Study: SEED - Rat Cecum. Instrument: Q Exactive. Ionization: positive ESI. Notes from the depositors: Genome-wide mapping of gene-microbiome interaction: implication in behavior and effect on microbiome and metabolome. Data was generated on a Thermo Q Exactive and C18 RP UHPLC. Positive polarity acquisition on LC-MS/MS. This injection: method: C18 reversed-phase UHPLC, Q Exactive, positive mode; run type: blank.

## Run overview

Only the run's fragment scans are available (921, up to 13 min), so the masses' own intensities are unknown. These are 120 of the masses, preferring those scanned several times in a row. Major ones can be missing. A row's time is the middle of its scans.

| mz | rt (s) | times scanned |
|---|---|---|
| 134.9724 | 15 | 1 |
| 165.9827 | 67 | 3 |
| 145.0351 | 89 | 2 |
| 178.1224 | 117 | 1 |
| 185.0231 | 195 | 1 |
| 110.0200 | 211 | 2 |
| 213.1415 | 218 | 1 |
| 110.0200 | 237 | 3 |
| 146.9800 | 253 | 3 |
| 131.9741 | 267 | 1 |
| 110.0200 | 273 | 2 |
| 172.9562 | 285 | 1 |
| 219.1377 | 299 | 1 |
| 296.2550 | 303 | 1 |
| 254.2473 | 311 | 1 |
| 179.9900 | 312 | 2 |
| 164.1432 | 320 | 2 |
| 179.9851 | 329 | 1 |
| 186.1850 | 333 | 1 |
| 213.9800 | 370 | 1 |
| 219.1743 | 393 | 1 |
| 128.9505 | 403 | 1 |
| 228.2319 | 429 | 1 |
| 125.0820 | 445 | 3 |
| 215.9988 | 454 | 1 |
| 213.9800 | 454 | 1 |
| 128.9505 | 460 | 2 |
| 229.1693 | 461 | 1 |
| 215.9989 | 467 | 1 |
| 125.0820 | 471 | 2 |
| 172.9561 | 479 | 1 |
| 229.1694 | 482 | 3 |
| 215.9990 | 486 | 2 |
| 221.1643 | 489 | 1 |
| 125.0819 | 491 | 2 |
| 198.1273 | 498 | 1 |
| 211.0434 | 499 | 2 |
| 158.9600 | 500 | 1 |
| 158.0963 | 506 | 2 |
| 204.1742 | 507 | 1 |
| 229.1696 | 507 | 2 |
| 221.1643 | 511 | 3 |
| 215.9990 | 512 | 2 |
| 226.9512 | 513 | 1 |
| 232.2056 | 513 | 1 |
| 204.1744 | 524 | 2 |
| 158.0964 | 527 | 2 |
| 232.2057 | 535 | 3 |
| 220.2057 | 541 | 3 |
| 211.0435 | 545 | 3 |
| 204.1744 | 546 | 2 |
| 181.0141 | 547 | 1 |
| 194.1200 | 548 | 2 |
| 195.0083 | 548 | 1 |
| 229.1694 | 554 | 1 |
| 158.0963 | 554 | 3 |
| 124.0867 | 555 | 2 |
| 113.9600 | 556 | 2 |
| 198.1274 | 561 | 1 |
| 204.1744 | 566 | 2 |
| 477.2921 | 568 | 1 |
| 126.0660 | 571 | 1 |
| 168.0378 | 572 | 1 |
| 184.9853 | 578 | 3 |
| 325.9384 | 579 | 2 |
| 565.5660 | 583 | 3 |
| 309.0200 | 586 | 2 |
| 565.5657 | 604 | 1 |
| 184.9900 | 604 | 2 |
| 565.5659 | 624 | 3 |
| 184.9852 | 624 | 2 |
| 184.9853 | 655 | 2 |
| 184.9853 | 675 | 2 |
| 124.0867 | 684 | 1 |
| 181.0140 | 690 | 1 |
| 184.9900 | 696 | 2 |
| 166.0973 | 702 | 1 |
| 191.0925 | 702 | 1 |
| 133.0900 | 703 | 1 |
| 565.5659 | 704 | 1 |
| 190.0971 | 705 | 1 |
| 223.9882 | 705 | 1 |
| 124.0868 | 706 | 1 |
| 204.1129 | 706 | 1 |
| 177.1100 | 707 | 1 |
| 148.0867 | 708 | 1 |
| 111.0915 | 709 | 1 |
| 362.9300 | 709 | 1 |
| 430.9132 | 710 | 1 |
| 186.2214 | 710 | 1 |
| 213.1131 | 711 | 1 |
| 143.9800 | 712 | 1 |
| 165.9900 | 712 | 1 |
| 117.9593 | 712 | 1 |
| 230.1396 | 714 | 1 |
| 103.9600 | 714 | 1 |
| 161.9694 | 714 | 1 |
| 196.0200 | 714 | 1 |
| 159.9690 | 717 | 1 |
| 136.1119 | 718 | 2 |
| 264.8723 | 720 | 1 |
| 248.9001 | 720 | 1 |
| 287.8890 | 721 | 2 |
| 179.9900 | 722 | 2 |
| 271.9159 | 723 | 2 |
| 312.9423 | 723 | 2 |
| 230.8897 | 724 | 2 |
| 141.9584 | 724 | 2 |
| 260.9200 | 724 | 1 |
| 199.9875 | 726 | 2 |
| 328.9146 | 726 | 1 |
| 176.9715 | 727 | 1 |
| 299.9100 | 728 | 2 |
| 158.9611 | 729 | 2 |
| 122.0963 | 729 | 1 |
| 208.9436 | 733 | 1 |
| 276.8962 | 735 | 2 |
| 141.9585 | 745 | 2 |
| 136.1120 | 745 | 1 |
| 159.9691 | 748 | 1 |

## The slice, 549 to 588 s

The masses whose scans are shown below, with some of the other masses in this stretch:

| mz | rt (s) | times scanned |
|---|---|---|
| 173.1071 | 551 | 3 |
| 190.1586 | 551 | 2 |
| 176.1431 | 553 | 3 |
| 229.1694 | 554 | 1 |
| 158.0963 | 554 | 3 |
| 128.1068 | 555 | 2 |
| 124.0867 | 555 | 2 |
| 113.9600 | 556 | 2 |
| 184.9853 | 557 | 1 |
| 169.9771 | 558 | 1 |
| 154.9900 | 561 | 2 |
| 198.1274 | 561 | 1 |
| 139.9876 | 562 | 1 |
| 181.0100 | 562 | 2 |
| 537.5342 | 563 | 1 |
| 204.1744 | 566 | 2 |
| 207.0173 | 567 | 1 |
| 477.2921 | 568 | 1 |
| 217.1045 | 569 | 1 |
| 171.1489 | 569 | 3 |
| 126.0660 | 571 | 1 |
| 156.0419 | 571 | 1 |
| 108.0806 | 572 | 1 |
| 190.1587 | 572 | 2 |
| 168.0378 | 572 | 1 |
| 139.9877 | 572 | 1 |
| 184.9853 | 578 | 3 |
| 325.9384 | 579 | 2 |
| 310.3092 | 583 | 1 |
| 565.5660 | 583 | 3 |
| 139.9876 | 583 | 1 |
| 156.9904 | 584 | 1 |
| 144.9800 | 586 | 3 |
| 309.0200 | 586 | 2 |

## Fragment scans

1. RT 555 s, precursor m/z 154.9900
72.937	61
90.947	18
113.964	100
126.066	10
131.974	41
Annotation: Reads as inorganic or metal-containing ion. Confidence 0.80.

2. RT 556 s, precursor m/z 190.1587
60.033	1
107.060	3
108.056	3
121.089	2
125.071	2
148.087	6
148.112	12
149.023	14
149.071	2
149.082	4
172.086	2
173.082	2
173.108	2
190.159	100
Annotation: Composition C13H20N+; not identified further. A better scan would help confirm this.

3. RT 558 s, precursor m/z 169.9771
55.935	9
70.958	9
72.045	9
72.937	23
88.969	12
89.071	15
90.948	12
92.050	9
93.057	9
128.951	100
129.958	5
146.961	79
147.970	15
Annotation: Reads as inorganic or metal-containing ion. Confidence 0.80.

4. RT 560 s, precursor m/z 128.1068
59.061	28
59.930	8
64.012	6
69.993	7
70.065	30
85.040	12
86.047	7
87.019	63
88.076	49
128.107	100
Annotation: Ion formula probably C7H14NO+.

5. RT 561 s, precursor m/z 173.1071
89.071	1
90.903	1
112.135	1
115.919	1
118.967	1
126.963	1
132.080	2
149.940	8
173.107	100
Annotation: Composition C11H13N2+; not identified further. A better scan would help confirm this.

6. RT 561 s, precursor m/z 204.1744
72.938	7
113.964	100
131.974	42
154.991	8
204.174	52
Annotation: Ion formula probably C14H22N+. A better scan would help confirm this. Some main peaks are unassigned, so the spectrum may be mixed.

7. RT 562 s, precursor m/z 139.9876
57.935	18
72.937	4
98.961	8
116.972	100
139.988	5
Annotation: Likely nickel adduct ion: NiC4H6N2+. Confidence 0.60.

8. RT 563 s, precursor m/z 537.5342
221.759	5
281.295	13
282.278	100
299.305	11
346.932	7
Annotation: Likely N-[2-(hexadecanoylamino)ethyl]hexadecanamide, CCCCCCCCCCCCCCCC(=O)NCCNC(=O)CCCCCCCCCCCCCCC or a close isomer (C34H68N2O2, [M+H]+). Confidence 0.74. Likely class: Fatty Acyls.
Peaks:
- 281.295 C18H37N2+
- 282.278 C18H36NO+
- 299.305 C18H39N2O+

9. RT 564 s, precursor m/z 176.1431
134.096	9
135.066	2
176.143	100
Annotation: Composition C12H18N+; not identified further. A better scan would help confirm this. Confidence 0.98.
Peaks:
- 134.096 C9H12N+ (C3H6 lost)
- 176.143 precursor

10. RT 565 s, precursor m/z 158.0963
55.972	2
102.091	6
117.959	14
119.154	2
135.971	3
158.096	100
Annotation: Reads as inorganic or metal-containing ion. A better scan would help confirm this. Confidence 0.78.

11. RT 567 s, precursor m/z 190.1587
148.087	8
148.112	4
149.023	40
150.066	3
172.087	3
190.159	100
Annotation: Composition C13H20N+; not identified further. A better scan would help confirm this.

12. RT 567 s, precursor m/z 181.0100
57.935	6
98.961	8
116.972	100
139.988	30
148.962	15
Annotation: Reads as inorganic or metal-containing ion. Confidence 0.80.

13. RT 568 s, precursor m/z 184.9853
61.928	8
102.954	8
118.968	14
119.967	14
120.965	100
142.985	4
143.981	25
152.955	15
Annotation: Reads as inorganic or metal-containing ion. Confidence 0.80.

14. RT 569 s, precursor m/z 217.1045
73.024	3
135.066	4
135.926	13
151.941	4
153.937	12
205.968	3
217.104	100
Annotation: Reads as inorganic or metal-containing ion. Confidence 0.80.

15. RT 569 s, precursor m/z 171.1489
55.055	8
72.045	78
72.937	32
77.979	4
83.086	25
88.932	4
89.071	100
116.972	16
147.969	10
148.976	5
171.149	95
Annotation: Tentatively 3-Cyclohexyl-1,1-dimethylurea, CN(C)C(=O)NC1CCCCC1 (C9H18N2O, [M+H]+). Confidence 0.59.
Peaks:
- 55.055 C4H7+ (C5H12N2O lost)
- 72.045 C3H6NO+ (C6H13N lost)
- 83.086 C6H11+ (C3H8N2O lost)
- 89.071 C3H9N2O+ (C6H10 lost)
- 171.149 precursor
Possible structures for C9H18N2O [M+H]+ (probability):
- 3-Cyclohexyl-1,1-dimethylurea, CN(C)C(=O)NC1CCCCC1: 0.59
- something else: 0.41

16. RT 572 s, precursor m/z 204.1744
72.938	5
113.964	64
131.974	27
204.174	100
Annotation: Ion formula probably C14H22N+. A better scan would help confirm this.

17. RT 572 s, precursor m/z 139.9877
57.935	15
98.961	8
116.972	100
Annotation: Reads as inorganic or metal-containing ion. Confidence 0.80.

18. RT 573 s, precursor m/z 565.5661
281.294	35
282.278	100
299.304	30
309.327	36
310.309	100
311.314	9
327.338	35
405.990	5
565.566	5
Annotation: Likely N-[2-(hexadecanoylamino)ethyl]octadecanamide, CCCCCCCCCCCCCCCCCC(=O)NCCNC(=O)CCCCCCCCCCCCCCC or a close isomer (C36H72N2O2, [M+H]+). Confidence 0.73. Likely class: Fatty Acyls.
Peaks:
- 281.294 C18H37N2+
- 282.278 C18H36NO+
- 309.327 C20H41N2+
- 310.309 C20H40NO+
- 327.338 C20H43N2O+
- 565.566 precursor

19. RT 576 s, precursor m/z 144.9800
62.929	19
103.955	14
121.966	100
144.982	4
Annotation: Reads as inorganic or metal-containing ion. A better scan would help confirm this. Confidence 0.78.

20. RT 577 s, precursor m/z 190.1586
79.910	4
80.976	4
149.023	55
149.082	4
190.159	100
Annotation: Composition C13H20N+; not identified further. A better scan would help confirm this.

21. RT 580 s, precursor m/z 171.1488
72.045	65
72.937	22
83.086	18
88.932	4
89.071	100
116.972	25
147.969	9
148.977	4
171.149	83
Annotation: Tentatively 3-Cyclohexyl-1,1-dimethylurea, CN(C)C(=O)NC1CCCCC1 (C9H18N2O, [M+H]+). Confidence 0.59.
Peaks:
- 72.045 C3H6NO+ (C6H13N lost)
- 83.086 C6H11+ (C3H8N2O lost)
- 89.071 C3H9N2O+ (C6H10 lost)
- 171.149 precursor
Possible structures for C9H18N2O [M+H]+ (probability):
- 3-Cyclohexyl-1,1-dimethylurea, CN(C)C(=O)NC1CCCCC1: 0.59
- something else: 0.41

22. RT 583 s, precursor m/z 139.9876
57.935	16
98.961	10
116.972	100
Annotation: Reads as inorganic or metal-containing ion. Confidence 0.80.

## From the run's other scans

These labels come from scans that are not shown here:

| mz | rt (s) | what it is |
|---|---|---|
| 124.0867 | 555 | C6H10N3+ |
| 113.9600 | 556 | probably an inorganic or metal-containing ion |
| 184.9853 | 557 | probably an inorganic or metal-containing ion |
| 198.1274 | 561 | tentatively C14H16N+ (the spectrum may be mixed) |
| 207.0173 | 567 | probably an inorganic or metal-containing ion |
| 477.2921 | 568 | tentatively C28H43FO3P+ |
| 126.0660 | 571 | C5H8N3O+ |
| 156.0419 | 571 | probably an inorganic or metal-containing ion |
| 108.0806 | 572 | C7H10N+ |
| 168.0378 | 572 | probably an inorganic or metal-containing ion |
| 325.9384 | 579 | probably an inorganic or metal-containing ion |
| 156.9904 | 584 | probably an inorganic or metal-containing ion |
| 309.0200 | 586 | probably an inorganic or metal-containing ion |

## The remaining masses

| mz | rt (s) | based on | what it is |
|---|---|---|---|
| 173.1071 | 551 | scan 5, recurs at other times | probably C11H13N2+ (perhaps background, or a peak's tail) |
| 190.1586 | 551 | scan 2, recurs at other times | probably C13H20N+ (perhaps background, or a peak's tail) |
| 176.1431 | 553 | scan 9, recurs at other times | probably C12H18N+ (perhaps background, or a peak's tail) |
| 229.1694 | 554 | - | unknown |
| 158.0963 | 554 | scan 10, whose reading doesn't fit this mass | unknown |
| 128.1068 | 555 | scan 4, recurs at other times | tentatively C7H14NO+ (perhaps background, or a peak's tail) |
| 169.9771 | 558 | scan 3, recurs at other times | probably an inorganic or metal-containing ion (perhaps background, or a peak's tail) |
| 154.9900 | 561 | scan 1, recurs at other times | probably an inorganic or metal-containing ion (perhaps background, or a peak's tail) |
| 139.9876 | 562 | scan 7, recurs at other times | probably a nickel adduct ion (perhaps background, or a peak's tail) |
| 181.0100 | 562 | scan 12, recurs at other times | probably an inorganic or metal-containing ion (perhaps background, or a peak's tail) |
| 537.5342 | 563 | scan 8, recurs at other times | likely N-[2-(hexadecanoylamino)ethyl]hexadecanamide or an isomer, C34H68N2O2 [M+H]+, usually a lab contaminant (perhaps background, or a peak's tail) |
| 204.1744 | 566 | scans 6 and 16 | tentatively C14H22N+ (the spectrum may be mixed) |
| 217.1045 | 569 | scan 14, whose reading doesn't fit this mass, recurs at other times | unknown (perhaps background, or a peak's tail) |
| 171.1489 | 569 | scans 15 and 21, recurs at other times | tentatively 3-Cyclohexyl-1,1-dimethylurea, C9H18N2O [M+H]+ (perhaps background, or a peak's tail) |
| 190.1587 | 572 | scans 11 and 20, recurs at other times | probably C13H20N+ (perhaps background, or a peak's tail) |
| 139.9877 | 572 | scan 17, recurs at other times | probably an inorganic or metal-containing ion (perhaps background, or a peak's tail) |
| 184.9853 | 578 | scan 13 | probably an inorganic or metal-containing ion |
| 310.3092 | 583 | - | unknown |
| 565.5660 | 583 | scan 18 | likely N-[2-(hexadecanoylamino)ethyl]octadecanamide or an isomer, C36H72N2O2 [M+H]+, usually a lab contaminant |
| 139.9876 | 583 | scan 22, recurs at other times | probably an inorganic or metal-containing ion (perhaps background, or a peak's tail) |
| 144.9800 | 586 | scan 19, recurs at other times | probably an inorganic or metal-containing ion (perhaps background, or a peak's tail) |